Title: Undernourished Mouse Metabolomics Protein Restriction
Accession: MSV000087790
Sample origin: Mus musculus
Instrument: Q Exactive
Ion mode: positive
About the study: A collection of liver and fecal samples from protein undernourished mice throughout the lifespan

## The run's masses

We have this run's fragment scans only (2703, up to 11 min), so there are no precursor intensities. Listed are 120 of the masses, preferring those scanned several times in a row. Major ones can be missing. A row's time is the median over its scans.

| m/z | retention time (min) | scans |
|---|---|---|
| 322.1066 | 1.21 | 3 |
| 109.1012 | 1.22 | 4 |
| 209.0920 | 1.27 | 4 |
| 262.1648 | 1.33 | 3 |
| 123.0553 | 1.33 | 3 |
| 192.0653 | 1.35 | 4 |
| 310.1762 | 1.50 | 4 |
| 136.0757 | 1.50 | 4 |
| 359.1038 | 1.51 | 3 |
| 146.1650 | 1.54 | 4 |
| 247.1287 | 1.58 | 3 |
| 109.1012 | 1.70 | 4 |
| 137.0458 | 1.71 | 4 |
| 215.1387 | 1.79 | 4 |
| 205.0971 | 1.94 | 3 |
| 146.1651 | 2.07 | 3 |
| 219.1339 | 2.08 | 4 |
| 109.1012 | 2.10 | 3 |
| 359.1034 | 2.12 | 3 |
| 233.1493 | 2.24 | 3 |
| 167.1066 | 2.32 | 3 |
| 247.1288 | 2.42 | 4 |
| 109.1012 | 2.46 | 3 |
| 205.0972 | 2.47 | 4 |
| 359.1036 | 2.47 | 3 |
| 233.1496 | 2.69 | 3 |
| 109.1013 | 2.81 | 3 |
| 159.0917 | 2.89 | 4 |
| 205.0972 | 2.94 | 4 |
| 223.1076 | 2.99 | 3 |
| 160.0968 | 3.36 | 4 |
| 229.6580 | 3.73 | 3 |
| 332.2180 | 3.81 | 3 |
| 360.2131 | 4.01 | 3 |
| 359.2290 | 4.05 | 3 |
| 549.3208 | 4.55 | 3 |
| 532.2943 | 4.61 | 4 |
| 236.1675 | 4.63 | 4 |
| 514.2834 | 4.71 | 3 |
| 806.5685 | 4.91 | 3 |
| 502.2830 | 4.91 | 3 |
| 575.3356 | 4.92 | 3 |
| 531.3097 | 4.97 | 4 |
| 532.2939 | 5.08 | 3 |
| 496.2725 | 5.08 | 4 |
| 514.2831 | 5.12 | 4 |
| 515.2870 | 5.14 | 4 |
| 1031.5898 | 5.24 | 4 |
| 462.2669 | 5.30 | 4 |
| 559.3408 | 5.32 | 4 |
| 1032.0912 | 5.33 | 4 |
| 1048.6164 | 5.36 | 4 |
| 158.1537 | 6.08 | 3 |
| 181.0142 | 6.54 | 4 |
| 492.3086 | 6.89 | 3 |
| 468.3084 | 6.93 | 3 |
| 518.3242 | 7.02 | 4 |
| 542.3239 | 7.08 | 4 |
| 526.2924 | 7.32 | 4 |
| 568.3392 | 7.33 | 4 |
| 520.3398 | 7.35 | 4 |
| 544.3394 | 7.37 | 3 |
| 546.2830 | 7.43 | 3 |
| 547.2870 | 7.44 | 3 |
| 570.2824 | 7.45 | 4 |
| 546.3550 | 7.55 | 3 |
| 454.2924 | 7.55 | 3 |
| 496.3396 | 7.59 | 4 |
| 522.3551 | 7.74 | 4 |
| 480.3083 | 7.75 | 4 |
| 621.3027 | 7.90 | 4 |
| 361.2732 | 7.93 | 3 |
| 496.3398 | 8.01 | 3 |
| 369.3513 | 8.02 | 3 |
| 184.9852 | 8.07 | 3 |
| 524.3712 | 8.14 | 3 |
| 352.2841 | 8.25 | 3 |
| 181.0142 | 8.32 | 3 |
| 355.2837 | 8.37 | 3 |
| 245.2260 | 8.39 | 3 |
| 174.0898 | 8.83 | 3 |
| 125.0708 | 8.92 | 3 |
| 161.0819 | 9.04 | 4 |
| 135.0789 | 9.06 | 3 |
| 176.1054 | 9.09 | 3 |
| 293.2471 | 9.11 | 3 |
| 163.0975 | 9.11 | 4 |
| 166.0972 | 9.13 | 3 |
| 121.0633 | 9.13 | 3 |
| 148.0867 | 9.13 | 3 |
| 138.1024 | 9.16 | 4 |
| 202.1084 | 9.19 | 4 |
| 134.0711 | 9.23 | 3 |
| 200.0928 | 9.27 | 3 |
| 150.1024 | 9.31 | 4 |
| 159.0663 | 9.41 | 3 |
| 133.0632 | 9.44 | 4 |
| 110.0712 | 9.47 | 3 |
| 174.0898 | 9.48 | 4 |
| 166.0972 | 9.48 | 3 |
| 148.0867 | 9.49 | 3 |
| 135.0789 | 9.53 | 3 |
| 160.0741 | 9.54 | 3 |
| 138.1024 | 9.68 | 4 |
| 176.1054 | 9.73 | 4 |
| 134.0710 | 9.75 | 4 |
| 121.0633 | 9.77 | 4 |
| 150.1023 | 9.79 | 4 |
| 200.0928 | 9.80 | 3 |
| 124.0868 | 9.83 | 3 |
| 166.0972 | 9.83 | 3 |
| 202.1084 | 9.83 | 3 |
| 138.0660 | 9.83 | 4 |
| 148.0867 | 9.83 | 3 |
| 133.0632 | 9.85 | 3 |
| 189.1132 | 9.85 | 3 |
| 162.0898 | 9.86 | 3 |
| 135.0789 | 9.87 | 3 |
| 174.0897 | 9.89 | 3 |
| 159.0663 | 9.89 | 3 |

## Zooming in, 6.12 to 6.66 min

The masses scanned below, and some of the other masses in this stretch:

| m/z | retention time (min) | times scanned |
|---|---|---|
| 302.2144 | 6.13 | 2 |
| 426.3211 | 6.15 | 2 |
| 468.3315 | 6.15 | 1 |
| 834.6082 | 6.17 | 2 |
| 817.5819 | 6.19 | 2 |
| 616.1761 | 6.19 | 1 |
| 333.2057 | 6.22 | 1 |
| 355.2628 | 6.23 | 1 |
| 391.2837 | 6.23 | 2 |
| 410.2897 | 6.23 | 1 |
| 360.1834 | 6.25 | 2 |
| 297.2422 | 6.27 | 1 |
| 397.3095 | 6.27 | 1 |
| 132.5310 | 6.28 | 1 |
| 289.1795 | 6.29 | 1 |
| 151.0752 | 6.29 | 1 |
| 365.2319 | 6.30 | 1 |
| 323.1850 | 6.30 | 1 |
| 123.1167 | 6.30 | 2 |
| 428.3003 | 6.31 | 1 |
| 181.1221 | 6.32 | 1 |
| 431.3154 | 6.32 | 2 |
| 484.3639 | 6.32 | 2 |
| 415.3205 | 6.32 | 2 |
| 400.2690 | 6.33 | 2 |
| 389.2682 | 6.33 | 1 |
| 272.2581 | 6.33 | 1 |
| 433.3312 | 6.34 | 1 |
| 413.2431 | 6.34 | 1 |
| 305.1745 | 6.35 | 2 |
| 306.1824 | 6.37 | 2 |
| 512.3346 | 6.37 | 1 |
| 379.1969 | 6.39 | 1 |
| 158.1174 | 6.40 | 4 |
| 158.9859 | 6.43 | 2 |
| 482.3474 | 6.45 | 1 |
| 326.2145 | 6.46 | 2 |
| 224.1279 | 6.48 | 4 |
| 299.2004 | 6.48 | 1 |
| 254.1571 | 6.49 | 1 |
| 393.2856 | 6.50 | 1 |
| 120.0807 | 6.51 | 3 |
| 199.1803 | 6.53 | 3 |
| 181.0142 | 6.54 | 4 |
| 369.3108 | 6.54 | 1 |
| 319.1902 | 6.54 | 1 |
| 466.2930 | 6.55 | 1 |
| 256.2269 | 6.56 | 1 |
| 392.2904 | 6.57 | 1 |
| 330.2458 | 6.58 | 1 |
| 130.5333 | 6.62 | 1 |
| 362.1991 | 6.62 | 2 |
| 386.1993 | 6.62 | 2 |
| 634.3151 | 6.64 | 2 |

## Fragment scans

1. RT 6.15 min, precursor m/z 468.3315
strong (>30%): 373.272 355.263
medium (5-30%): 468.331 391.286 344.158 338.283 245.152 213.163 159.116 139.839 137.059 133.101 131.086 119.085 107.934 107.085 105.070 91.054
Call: Tentative composition C26H46NO6+. Class: Steroids and steroid derivatives.
Peak assignments: 468.331: C26H46NO6+ (precursor); 373.272: C24H37O3+; 355.263: C24H35O2+; 338.283: C24H36N+; 245.152: C16H21O2+; 213.163: C16H21+; 159.116: C12H15+; 137.059: C8H9O2+; 133.101: C10H13+; 131.086: C10H11+; 119.085: C9H11+; 107.085: C8H11+; 105.070: C8H9+; 91.054: C7H7+

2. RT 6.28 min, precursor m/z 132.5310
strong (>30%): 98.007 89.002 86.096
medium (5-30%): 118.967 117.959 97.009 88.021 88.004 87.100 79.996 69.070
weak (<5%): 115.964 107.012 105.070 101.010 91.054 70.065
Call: Unknown.

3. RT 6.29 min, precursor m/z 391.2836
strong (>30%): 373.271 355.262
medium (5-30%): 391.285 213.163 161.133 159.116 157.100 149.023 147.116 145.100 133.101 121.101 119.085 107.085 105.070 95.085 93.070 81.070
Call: The ion is C24H39O4+. Class: Steroids and steroid derivatives.
Peak assignments: 391.285: C24H39O4+ (precursor); 355.262: C24H35O2+ loss of 2 H2O; 213.163: C16H21+ loss of C8H18O4; 161.133: C12H17+; 159.116: C12H15+; 157.100: C12H13+; 149.023: C8H5O3+; 147.116: C11H15+; 145.100: C11H13+; 133.101: C10H13+; 121.101: C9H13+; 119.085: C9H11+; 107.085: C8H11+; 105.070: C8H9+; 95.085: C7H11+; 93.070: C7H9+; 81.070: C6H9+
Ranked candidates: cholic acid, CC(CCC(=O)O)C1CCC2C3C(O)CC4CC(O)CCC4(C)C3CC(O)C12C as [M+H-H2O]+ (7%); 3beta,12alpha-Dihydroxychol-5-en-24-oic Acid, CC(CCC(=O)O)C1CCC2C3CC=C4CC(O)CCC4(C)C3CC(O)C12C as [M+H]+ (6%); 3beta-Hydroxy-11-oxo-5beta-cholan-24-oic Acid, CC(CCC(=O)O)C1CCC2C3CCC4CC(O)CCC4(C)C3C(=O)CC12C as [M+H]+ (4%); CC1CCC(=O)OC12CCC1C3C(O)CC4CC(O)CCC4(C)C3CCC12C as [M+H]+ (4%); 1,3,12-Trihydroxycholan-24-oic acid, CC(CCC(=O)O)C1CCC2C3CCC4CC(O)CC(O)C4(C)C3CC(O)C12C as [M+H-H2O]+ (4%); other (75%)

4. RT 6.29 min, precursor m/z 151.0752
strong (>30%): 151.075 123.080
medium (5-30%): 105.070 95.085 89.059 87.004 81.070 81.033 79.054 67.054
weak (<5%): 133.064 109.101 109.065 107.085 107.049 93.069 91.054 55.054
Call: The ion is C9H11O2+.
Peak assignments: 151.075: C9H11O2+ (precursor); 133.064: C9H9O+ loss of H2O; 123.080: C8H11O+ loss of CO; 109.065: C7H9O+ loss of C2H2O; 107.085: C8H11+ loss of CO2; 107.049: C7H7O+ loss of C2H4O; 105.070: C8H9+ loss of CH2O2; 95.085: C7H11+ loss of C2O2; 93.069: C7H9+ loss of C2H2O2; 91.054: C7H7+ loss of C2H4O2; 81.070: C6H9+ loss of C3H2O2; 81.033: C5H5O+ loss of C4H6O; 79.054: C6H7+ loss of C3H4O2; 67.054: C5H7+ loss of C4H4O2; 55.054: C4H7+ loss of C5H4O2

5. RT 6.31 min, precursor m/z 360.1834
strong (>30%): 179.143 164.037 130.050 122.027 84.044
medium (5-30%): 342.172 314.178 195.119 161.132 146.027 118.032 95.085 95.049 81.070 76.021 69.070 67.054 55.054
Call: Likely formula C17H29NO5S ([M+H]+, ion C17H30NO5S+). Class: Carboxylic acids and derivatives.
Peak assignments: 342.172: C17H28NO4S+ loss of H2O; 314.178: C16H28NO3S+ loss of CH2O2; 195.119: C12H19S+ loss of C5H11NO5; 179.143: C12H19O+ loss of C5H11NO4S; 164.037: C5H10NO3S+ loss of C12H20O2; 161.132: C12H17+ loss of C5H13NO5S; 146.027: C5H8NO2S+; 130.050: C5H8NO3+; 122.027: C3H8NO2S+; 118.032: C4H8NOS+; 95.085: C7H11+; 95.049: C6H7O+; 84.044: C4H6NO+; 81.070: C6H9+; 76.021: C2H6NS+; 69.070: C5H9+; 67.054: C5H7+; 55.054: C4H7+
Ranked candidates for C17H29NO5S [M+H]+: CCCCCCCC=CC(CC(=O)O)SCC(NC(C)=O)C(=O)O (in silico) (10%); CCCCCCCCC1OC(=O)CC1SCC(NC(C)=O)C(=O)O (in silico) (3%); other (87%)

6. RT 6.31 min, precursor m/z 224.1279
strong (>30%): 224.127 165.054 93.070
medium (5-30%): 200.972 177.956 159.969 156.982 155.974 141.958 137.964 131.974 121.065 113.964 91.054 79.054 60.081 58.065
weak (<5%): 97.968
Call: The ion is C12H18NO3+.
Peak assignments: 224.127: C12H18NO3+ (precursor); 165.054: C9H9O3+ loss of C3H9N; 121.065: C8H9O+ loss of C4H9NO2; 93.070: C7H9+ loss of C5H9NO3; 91.054: C7H7+ loss of C5H11NO3; 79.054: C6H7+ loss of C6H11NO3; 60.081: C3H10N+ loss of C9H8O3; 58.065: C3H8N+ loss of C9H10O3

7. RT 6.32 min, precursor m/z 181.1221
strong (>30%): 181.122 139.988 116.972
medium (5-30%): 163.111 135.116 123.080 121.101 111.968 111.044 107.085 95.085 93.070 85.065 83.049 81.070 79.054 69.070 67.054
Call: Likely formula C11H16O2 ([M+H]+, ion C11H17O2+).
Peak assignments: 181.122: C11H17O2+ (precursor); 163.111: C11H15O+ loss of H2O; 135.116: C10H15+ loss of CH2O2; 123.080: C8H11O+ loss of C3H6O; 121.101: C9H13+ loss of C2H4O2; 111.044: C6H7O2+ loss of C5H10; 107.085: C8H11+ loss of C3H6O2; 95.085: C7H11+ loss of C4H6O2; 93.070: C7H9+ loss of C4H8O2; 85.065: C5H9O+ loss of C6H8O; 83.049: C5H7O+ loss of C6H10O; 81.070: C6H9+ loss of C5H8O2; 79.054: C6H7+ loss of C5H10O2; 69.070: C5H9+ loss of C6H8O2; 67.054: C5H7+ loss of C6H10O2

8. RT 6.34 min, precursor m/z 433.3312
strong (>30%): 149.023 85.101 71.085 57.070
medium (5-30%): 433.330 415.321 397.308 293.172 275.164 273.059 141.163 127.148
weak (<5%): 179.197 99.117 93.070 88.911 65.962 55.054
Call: The ion is C27H45O4+. Class: Benzene and substituted derivatives.
Peak assignments: 433.330: C27H45O4+ (precursor); 397.308: C27H41O2+ loss of 2 H2O; 275.164: C17H23O3+ loss of C10H22O; 149.023: C8H5O3+; 141.163: C10H21+; 127.148: C9H19+; 99.117: C7H15+; 93.070: C7H9+; 85.101: C6H13+; 71.085: C5H11+; 57.070: C4H9+

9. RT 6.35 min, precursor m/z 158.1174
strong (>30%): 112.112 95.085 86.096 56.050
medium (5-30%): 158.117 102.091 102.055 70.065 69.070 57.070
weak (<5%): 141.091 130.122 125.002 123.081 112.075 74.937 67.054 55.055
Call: The ion is C8H16NO2+.
Peak assignments: 158.117: C8H16NO2+ (precursor); 141.091: C8H13O2+ loss of NH3; 130.122: C7H16NO+ loss of CO; 123.081: C8H11O+ loss of H2O + NH3; 112.112: C7H14N+ loss of CH2O2; 112.075: C6H10NO+ loss of C2H6O; 102.091: C5H12NO+ loss of C3H4O; 102.055: C4H8NO2+ loss of C4H8; 95.085: C7H11+ loss of CH5NO2; 86.096: C5H12N+ loss of C3H4O2; 70.065: C4H8N+ loss of C4H8O2; 69.070: C5H9+ loss of C3H7NO2; 67.054: C5H7+ loss of C3H9NO2; 57.070: C4H9+ loss of C4H7NO2; 56.050: C3H6N+ loss of C5H10O2; 55.055: C4H7+ loss of C4H9NO2
Ranked candidates for C8H15NO2 [M+H]+: 2-aminooct-4-enoic acid, CCCC=CCC(N)C(=O)O (13%); 2-amino-6-methylhept-5-enoic acid, CC(C)=CCCC(N)C(=O)O (3%); other (84%)

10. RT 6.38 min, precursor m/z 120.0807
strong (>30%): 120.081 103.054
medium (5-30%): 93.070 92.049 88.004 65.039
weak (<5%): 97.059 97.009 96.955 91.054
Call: The ion is C8H10N+. Class: Organonitrogen compounds.
Peak assignments: 120.081: C8H10N+ (precursor); 103.054: C8H7+ loss of NH3; 93.070: C7H9+ loss of HCN; 92.049: C6H6N+ loss of C2H4; 91.054: C7H7+ loss of CH3N; 65.039: C5H5+ loss of C3H5N

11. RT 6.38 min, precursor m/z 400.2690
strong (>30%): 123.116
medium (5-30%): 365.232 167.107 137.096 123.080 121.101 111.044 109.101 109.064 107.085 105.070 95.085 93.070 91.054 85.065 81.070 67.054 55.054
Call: The ion is C21H38NO6+.
Peak assignments: 365.232: C21H33O5+ loss of H2O + NH3; 167.107: C10H15O2+; 137.096: C9H13O+; 123.116: C9H15+; 123.080: C8H11O+; 121.101: C9H13+; 111.044: C6H7O2+; 109.101: C8H13+; 109.064: C7H9O+; 107.085: C8H11+; 105.070: C8H9+; 95.085: C7H11+; 93.070: C7H9+; 91.054: C7H7+; 85.065: C5H9O+; 81.070: C6H9+; 67.054: C5H7+; 55.054: C4H7+

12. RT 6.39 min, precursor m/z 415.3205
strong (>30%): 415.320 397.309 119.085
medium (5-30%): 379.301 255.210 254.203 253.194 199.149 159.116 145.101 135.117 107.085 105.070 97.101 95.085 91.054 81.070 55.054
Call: The ion is C27H43O3+.
Peak assignments: 415.320: C27H43O3+ (precursor); 397.309: C27H41O2+ loss of H2O; 255.210: C19H27+ loss of C8H16O3; 253.194: C19H25+ loss of C8H18O3; 159.116: C12H15+; 145.101: C11H13+; 135.117: C10H15+; 119.085: C9H11+; 107.085: C8H11+; 105.070: C8H9+; 97.101: C7H13+; 95.085: C7H11+; 91.054: C7H7+; 81.070: C6H9+; 55.054: C4H7+

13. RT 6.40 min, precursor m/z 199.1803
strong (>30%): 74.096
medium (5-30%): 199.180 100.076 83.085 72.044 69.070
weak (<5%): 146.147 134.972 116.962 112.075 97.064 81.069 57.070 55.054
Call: Likely formula C11H22N2O ([M+H]+, ion C11H23N2O+). Class: Organic carbonic acids and derivatives.
Peak assignments: 199.180: C11H23N2O+ (precursor); 100.076: C5H10NO+ loss of C6H13N; 83.085: C6H11+ loss of C5H12N2O; 81.069: C6H9+ loss of C5H14N2O; 74.096: C4H12N+ loss of C7H11NO; 72.044: C3H6NO+ loss of C8H17N; 69.070: C5H9+ loss of C6H14N2O; 55.054: C4H7+ loss of C7H16N2O
Ranked candidates for C11H22N2O [M+H]+: 3-cyclohexyl-1,1-diethylurea, CCN(CC)C(=O)NC1CCCCC1 (20%); other (80%)

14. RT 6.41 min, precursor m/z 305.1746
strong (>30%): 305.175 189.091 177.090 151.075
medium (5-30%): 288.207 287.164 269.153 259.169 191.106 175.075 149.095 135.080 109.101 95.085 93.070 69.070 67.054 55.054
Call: The ion is C18H25O4+. Class: Benzopyrans.
Peak assignments: 305.175: C18H25O4+ (precursor); 287.164: C18H23O3+ loss of H2O; 269.153: C18H21O2+ loss of 2 H2O; 259.169: C17H23O2+ loss of CH2O2; 191.106: C12H15O2+ loss of C6H10O2; 189.091: C12H13O2+ loss of C6H12O2; 177.090: C11H13O2+ loss of C7H12O2; 175.075: C11H11O2+ loss of C7H14O2; 151.075: C9H11O2+ loss of C9H14O2; 149.095: C10H13O+ loss of C8H12O3; 135.080: C9H11O+ loss of C9H14O3; 109.101: C8H13+ loss of C10H12O4; 95.085: C7H11+; 93.070: C7H9+; 69.070: C5H9+; 67.054: C5H7+; 55.054: C4H7+

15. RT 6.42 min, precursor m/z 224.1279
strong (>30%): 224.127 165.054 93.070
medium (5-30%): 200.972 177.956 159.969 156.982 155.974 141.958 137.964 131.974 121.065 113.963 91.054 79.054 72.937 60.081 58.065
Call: The ion is C12H18NO3+.
Peak assignments: 224.127: C12H18NO3+ (precursor); 165.054: C9H9O3+ loss of C3H9N; 121.065: C8H9O+ loss of C4H9NO2; 93.070: C7H9+ loss of C5H9NO3; 91.054: C7H7+ loss of C5H11NO3; 79.054: C6H7+ loss of C6H11NO3; 60.081: C3H10N+ loss of C9H8O3; 58.065: C3H8N+ loss of C9H10O3

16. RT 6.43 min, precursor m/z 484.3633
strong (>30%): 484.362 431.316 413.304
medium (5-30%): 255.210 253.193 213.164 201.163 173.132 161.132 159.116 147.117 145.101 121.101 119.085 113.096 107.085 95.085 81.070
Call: Likely formula C27H46O6 ([M+NH4]+, ion C27H50NO6+). Class: Steroids and steroid derivatives.
Peak assignments: 484.362: C27H50NO6+ (precursor); 431.316: C27H43O4+ loss of 2 H2O + NH3; 413.304: C27H41O3+; 255.210: C19H27+; 253.193: C19H25+; 213.164: C16H21+; 201.163: C15H21+; 173.132: C13H17+; 161.132: C12H17+; 159.116: C12H15+; 147.117: C11H15+; 145.101: C11H13+; 121.101: C9H13+; 119.085: C9H11+; 113.096: C7H13O+; 107.085: C8H11+; 95.085: C7H11+; 81.070: C6H9+
Ranked candidates for C27H46O6 [M+NH4]+: CC(CCC(O)C(C)C(=O)O)C1CCC2C3C(O)CC4CC(O)CCC4(C)C3CC(O)C12C (16%); CC(CCCC(CO)C(=O)O)C1CCC2C3C(O)CC4CC(O)CCC4(C)C3CC(O)C12C (15%); CC(CC(O)CC(C)C1CCC2C3C(O)CC4CC(O)CCC4(C)C3CC(O)C12C)C(=O)O (9%); CC(CCCC(C)C1CCC2C3C(O)C(O)C4CC(O)CCC4(C)C3CC(O)C12C)C(=O)O (4%); CC(CCC(O)C(C)C1CCC2C3C(O)CC4CC(O)CCC4(C)C3CC(O)C12C)C(=O)O (3%); other (53%)

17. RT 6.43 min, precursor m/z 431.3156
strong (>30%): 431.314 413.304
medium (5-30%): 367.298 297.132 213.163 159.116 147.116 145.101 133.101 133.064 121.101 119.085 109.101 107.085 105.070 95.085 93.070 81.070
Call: Elutes with scan 16, and the two masses fit one molecule, C27H46O6, as [M+NH4]+ there and [M+H-2H2O]+ here. That would make the ion C27H43O4+.
Peak assignments: 431.314: C27H43O4+ (precursor); 413.304: C27H41O3+ loss of H2O; 367.298: C26H39O+ loss of CH2O2 + H2O; 213.163: C16H21+; 159.116: C12H15+; 147.116: C11H15+; 145.101: C11H13+; 133.101: C10H13+; 133.064: C9H9O+; 121.101: C9H13+; 119.085: C9H11+; 109.101: C8H13+; 107.085: C8H11+; 105.070: C8H9+; 95.085: C7H11+; 93.070: C7H9+; 81.070: C6H9+

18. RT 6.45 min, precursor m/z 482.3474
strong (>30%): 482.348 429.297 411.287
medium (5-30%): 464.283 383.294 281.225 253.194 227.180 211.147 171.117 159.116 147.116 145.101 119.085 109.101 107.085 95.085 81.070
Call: Likely formula C27H44O6 ([M+NH4]+, ion C27H48NO6+). Class: Steroids and steroid derivatives.
Peak assignments: 482.348: C27H48NO6+ (precursor); 411.287: C27H39O3+; 383.294: C26H39O2+; 253.194: C19H25+; 171.117: C13H15+; 159.116: C12H15+; 147.116: C11H15+; 145.101: C11H13+; 119.085: C9H11+; 109.101: C8H13+; 107.085: C8H11+; 95.085: C7H11+; 81.070: C6H9+

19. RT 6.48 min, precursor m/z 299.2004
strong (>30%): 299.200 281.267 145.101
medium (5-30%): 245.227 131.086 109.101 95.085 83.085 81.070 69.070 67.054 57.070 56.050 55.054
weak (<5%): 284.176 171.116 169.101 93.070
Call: The ion is C20H27O2+.
Peak assignments: 299.200: C20H27O2+ (precursor); 171.116: C13H15+ loss of C7H12O2; 169.101: C13H13+ loss of C7H14O2; 145.101: C11H13+ loss of C9H14O2; 131.086: C10H11+ loss of C10H16O2; 109.101: C8H13+ loss of C12H14O2; 95.085: C7H11+; 93.070: C7H9+; 83.085: C6H11+; 81.070: C6H9+; 69.070: C5H9+; 67.054: C5H7+; 57.070: C4H9+; 55.054: C4H7+
Ranked candidates: CC(C)(O)c1ccc2c(c1)CCC1C(C)(C(=O)O)CCCC21C as [M+H-H2O]+ (24%); C=CCc1ccc2c(c1)CCC1C(C)(C(=O)O)CCCC21C as [M+H]+ (5%); 3,4-didehydroretinoic acid, CC(C=CC1=C(C)C=CCC1(C)C)=CC=CC(C)=CC(=O)O as [M+H]+ (4%); other (67%)

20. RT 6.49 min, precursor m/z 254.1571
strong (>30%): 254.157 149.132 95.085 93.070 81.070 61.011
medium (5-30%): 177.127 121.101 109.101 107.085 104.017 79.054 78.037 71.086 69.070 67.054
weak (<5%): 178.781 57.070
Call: The ion is C14H24NOS+.
Peak assignments: 254.157: C14H24NOS+ (precursor); 177.127: C12H17O+ loss of C2H7NS; 149.132: C11H17+ loss of C3H7NOS; 121.101: C9H13+ loss of C5H11NOS; 109.101: C8H13+ loss of C6H11NOS; 107.085: C8H11+ loss of C6H13NOS; 104.017: C3H6NOS+ loss of C11H18; 95.085: C7H11+ loss of C7H13NOS; 93.070: C7H9+ loss of C7H15NOS; 81.070: C6H9+ loss of C8H15NOS; 79.054: C6H7+ loss of C8H17NOS; 78.037: C2H8NS+ loss of C12H16O; 71.086: C5H11+ loss of C9H13NOS; 69.070: C5H9+ loss of C9H15NOS; 67.054: C5H7+ loss of C9H17NOS; 61.011: C2H5S+ loss of C12H19NO; 57.070: C4H9+ loss of C10H15NOS

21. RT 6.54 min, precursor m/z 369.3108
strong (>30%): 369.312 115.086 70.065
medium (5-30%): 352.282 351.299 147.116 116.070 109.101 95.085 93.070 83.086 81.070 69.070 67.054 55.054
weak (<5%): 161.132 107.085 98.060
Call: [M+H]+ of FA 16:1 amide of ornithine, C21H40N2O3; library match, given at the level the spectrum supports. (N-acyl amide).
Peak assignments: 369.312: C21H41N2O3+ (precursor); 351.299: C21H39N2O2+ loss of H2O; 116.070: C5H10NO2+; 115.086: C5H11N2O+; 109.101: C8H13+; 107.085: C8H11+; 98.060: C5H8NO+; 95.085: C7H11+; 93.070: C7H9+; 83.086: C6H11+; 81.070: C6H9+; 70.065: C4H8N+; 69.070: C5H9+; 67.054: C5H7+; 55.054: C4H7+

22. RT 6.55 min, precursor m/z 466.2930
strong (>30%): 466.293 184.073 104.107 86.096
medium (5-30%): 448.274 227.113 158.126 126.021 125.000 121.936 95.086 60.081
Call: Level 3: LPC 14:1 | C22H44NO7P | [M+H]+. Double-bond position and branching are not determined.
Peak assignments: 466.293: C22H45NO7P+ (precursor); 184.073: C5H15NO4P+; 125.000: C2H6O4P+; 104.107: C5H14NO+; 95.086: C7H11+; 86.096: C5H12N+; 60.081: C3H10N+

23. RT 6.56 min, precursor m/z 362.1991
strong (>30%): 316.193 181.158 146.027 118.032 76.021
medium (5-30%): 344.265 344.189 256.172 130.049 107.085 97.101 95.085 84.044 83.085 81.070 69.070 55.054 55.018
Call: Likely formula C17H31NO5S ([M+H]+, ion C17H32NO5S+). Class: Carboxylic acids and derivatives.
Peak assignments: 344.189: C17H30NO4S+ loss of H2O; 316.193: C16H30NO3S+ loss of CH2O2; 256.172: C14H26NOS+ loss of C3H6O4; 181.158: C12H21O+ loss of C5H11NO4S; 146.027: C5H8NO2S+; 130.049: C5H8NO3+; 118.032: C4H8NOS+; 107.085: C8H11+; 97.101: C7H13+; 95.085: C7H11+; 84.044: C4H6NO+; 83.085: C6H11+; 81.070: C6H9+; 76.021: C2H6NS+; 69.070: C5H9+; 55.054: C4H7+; 55.018: C3H3O+
Ranked candidates for C17H31NO5S [M+H]+: CCCCCCCCCC(CC(=O)O)SCC(NC(C)=O)C(=O)O (in silico) (11%); CCCCCCCCCC(O)CC(=O)SCC(NC(C)=O)C(=O)O (in silico) (7%); other (82%)

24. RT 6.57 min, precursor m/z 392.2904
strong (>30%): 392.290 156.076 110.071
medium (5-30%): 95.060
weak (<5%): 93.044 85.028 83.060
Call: Likely formula C22H37N3O3 ([M+H]+, ion C22H38N3O3+). Class: Carboxylic acids and derivatives.
Peak assignments: 392.290: C22H38N3O3+ (precursor); 156.076: C6H10N3O2+; 110.071: C5H8N3+; 95.060: C5H7N2+

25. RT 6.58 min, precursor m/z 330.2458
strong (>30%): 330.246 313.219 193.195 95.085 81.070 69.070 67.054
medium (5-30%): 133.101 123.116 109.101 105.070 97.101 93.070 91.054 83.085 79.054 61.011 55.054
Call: Formula C18H35NO2S ([M+H]+), rings plus double bonds: 2. No structure assigned.
Peak assignments: 330.246: C18H36NO2S+ (precursor); 313.219: C18H33O2S+ loss of NH3; 193.195: C14H25+ loss of C4H11NO2S; 133.101: C10H13+; 123.116: C9H15+; 109.101: C8H13+; 105.070: C8H9+; 97.101: C7H13+; 95.085: C7H11+; 93.070: C7H9+; 91.054: C7H7+; 83.085: C6H11+; 81.070: C6H9+; 79.054: C6H7+; 69.070: C5H9+; 67.054: C5H7+; 61.011: C2H5S+; 55.054: C4H7+

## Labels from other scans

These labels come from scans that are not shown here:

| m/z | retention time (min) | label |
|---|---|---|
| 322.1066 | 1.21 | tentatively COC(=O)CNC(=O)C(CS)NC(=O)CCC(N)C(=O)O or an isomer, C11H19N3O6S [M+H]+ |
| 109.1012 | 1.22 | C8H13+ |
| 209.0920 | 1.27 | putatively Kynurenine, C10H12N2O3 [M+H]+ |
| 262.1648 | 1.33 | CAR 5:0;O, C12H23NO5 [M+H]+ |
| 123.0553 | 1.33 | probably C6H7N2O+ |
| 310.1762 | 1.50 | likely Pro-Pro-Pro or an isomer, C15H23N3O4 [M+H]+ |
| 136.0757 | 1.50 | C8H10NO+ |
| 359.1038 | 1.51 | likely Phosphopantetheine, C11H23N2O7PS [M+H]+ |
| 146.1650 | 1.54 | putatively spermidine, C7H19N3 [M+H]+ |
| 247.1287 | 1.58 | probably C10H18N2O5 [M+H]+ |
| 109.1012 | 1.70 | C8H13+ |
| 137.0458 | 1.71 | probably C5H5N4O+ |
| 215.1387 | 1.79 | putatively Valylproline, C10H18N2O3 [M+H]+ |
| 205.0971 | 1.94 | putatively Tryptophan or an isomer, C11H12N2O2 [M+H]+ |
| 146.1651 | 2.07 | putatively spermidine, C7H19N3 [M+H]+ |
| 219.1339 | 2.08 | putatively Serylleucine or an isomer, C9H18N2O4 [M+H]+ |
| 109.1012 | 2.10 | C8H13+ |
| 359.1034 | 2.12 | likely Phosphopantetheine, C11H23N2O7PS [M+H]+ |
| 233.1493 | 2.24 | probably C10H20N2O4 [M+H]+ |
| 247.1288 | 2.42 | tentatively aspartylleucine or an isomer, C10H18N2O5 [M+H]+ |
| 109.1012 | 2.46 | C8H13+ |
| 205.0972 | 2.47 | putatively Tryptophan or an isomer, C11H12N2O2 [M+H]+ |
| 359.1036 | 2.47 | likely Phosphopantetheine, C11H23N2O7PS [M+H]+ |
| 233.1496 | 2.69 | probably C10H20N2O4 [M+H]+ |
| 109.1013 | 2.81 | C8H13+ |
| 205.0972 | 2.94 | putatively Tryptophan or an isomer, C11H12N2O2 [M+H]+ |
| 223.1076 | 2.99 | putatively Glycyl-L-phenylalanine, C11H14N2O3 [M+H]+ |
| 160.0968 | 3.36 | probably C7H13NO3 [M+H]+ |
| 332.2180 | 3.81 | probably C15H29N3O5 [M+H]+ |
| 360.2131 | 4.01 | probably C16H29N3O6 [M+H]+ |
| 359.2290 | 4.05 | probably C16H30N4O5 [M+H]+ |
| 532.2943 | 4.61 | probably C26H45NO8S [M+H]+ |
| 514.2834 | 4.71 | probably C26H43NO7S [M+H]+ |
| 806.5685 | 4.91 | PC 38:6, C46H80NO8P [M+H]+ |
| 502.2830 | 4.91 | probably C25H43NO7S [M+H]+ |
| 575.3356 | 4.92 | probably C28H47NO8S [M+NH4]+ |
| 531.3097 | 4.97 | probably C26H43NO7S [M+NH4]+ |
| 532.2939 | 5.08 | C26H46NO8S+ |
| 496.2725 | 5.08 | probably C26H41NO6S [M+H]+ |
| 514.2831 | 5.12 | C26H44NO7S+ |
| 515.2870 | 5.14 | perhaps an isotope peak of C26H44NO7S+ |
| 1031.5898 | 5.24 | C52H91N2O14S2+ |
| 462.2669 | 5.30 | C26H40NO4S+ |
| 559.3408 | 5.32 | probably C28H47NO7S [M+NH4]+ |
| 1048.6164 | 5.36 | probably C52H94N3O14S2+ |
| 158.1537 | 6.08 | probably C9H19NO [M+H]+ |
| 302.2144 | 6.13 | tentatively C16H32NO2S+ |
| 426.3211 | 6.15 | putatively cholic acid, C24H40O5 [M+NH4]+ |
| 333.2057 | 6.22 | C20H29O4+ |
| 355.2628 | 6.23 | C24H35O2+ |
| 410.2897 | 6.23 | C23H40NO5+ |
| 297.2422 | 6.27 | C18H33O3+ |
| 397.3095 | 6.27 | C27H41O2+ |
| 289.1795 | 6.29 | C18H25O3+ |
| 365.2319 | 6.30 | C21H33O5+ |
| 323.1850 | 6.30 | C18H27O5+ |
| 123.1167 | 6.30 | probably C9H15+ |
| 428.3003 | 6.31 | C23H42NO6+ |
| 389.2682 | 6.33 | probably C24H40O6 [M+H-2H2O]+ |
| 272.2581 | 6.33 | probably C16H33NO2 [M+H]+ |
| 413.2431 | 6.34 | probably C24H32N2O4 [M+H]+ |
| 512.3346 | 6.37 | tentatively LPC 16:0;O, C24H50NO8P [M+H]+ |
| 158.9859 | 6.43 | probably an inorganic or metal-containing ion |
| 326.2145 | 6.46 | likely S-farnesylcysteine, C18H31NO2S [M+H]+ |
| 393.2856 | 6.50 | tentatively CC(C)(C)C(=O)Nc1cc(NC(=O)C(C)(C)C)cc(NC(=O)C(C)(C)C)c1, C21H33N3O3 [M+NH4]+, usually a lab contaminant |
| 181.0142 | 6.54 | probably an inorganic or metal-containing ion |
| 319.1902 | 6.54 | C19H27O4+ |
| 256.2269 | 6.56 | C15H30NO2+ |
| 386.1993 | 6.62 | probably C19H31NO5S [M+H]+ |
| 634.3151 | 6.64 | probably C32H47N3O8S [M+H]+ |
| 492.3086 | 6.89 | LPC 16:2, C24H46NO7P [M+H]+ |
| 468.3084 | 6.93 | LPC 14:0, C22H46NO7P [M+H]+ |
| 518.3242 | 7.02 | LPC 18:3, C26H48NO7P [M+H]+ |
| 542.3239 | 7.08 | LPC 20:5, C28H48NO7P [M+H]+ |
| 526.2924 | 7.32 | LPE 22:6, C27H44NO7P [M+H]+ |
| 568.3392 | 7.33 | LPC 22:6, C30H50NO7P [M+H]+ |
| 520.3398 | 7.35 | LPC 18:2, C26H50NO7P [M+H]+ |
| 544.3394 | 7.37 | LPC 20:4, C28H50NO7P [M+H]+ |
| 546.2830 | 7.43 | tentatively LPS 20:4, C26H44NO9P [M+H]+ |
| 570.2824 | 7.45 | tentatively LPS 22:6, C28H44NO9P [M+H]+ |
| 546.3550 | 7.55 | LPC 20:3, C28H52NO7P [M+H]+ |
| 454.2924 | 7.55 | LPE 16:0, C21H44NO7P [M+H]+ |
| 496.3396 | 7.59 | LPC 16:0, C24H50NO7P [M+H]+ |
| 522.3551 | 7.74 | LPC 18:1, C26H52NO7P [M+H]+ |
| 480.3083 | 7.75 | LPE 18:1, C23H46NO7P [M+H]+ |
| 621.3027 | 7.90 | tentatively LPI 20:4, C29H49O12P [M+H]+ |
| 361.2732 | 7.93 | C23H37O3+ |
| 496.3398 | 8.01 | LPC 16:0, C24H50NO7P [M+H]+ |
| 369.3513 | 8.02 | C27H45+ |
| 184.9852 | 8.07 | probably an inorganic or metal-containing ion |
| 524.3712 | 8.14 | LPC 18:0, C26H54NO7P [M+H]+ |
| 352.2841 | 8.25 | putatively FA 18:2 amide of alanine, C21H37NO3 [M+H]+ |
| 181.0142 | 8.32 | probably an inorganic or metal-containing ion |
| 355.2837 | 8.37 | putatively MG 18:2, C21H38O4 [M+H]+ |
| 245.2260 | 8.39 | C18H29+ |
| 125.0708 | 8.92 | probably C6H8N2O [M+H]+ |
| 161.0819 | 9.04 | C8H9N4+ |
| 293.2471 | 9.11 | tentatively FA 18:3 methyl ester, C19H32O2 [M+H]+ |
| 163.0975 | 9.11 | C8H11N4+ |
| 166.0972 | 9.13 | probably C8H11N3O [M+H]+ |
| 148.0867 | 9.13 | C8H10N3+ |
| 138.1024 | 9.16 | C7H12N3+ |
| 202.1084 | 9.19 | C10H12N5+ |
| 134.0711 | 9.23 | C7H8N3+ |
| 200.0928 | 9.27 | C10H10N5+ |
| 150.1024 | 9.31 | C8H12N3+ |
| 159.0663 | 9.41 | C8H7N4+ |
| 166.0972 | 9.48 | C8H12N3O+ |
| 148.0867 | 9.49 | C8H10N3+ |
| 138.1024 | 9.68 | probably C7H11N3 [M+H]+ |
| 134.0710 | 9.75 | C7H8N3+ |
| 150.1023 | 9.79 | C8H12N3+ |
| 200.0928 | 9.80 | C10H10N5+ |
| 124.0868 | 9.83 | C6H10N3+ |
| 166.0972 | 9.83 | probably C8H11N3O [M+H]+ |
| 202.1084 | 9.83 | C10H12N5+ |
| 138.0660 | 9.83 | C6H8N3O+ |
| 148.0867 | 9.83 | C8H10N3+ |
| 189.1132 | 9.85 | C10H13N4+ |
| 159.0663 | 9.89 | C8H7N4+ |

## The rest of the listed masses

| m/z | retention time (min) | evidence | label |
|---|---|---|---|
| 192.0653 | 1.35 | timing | probably [M+H-NH3]+ of the molecule that gives 209.0920 (putatively Kynurenine) |
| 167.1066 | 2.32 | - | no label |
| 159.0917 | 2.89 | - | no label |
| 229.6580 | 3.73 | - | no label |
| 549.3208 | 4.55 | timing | probably [M+NH4]+ of the molecule that gives 532.2943 (C26H45NO8S) |
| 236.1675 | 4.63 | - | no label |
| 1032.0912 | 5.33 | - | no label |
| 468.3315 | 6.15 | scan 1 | tentatively C26H46NO6+ |
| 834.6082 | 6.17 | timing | probably [2M+NH4]+ of the molecule that gives 426.3211 (putatively cholic acid) |
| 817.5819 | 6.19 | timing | probably [2M+H]+ of the molecule that gives 426.3211 (putatively cholic acid) |
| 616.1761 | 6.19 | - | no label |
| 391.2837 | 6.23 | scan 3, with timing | probably [M+H-H2O]+ of the molecule that gives 426.3211 (putatively cholic acid) |
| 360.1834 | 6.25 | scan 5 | probably C17H29NO5S [M+H]+ |
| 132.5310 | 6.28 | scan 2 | no label |
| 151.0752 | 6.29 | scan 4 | C9H11O2+ |
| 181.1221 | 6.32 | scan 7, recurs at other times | probably C11H16O2 [M+H]+ (perhaps background, or a peak's tail) |
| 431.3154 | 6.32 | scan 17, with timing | probably [M+H-2H2O]+ of the molecule that gives 484.3639 (C27H46O6) |
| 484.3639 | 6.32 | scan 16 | probably C27H46O6 [M+NH4]+ |
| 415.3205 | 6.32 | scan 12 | C27H43O3+ |
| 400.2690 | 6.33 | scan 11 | C21H38NO6+ |
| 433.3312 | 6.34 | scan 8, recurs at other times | C27H45O4+ (perhaps background, or a peak's tail) |
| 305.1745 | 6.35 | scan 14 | C18H25O4+ |
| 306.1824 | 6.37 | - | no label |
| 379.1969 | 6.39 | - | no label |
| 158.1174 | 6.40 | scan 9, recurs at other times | C8H16NO2+ (perhaps background, or a peak's tail) |
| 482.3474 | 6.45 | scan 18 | probably C27H44O6 [M+NH4]+ |
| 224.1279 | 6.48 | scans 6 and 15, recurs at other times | C12H18NO3+ (perhaps background, or a peak's tail) |
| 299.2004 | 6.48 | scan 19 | C20H27O2+ |
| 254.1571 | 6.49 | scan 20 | C14H24NOS+ |
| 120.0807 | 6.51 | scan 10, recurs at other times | C8H10N+ (perhaps background, or a peak's tail) |
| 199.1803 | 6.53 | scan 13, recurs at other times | probably C11H22N2O [M+H]+ (perhaps background, or a peak's tail) |
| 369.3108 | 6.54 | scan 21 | putatively FA 16:1 amide of ornithine, C21H40N2O3 [M+H]+ |
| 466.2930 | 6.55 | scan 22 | LPC 14:1, C22H44NO7P [M+H]+ |
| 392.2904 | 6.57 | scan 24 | probably C22H37N3O3 [M+H]+ |
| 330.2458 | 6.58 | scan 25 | probably C18H35NO2S [M+H]+ |
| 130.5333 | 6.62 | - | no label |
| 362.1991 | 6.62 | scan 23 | probably C17H31NO5S [M+H]+ |
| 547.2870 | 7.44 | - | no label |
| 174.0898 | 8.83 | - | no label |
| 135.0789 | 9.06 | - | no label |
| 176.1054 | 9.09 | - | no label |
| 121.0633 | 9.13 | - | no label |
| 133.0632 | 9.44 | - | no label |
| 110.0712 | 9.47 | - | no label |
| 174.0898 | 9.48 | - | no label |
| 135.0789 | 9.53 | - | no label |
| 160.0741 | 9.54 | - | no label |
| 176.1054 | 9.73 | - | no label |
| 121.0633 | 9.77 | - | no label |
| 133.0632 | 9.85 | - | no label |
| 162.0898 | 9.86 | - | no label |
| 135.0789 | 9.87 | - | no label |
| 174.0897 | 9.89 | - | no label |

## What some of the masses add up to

- At 1.27 min, 2 masses probably come from one molecule, putatively Kynurenine (C10H12N2O3): 209.0920 [M+H]+ and 192.0653 [M+H-NH3]+.
- At 4.61 min, 2 masses probably come from one molecule, C26H45NO8S: 532.2943 [M+H]+ and 549.3208 [M+NH4]+.
- At 6.15 min, 4 masses probably come from one molecule, putatively cholic acid (C24H40O5): 426.3211 [M+NH4]+, 391.2837 [M+H-H2O]+, 817.5819 [2M+H]+ and 834.6082 [2M+NH4]+.
- At 6.32 min, 2 masses probably come from one molecule, C27H46O6: 484.3639 [M+NH4]+ and 431.3154 [M+H-2H2O]+.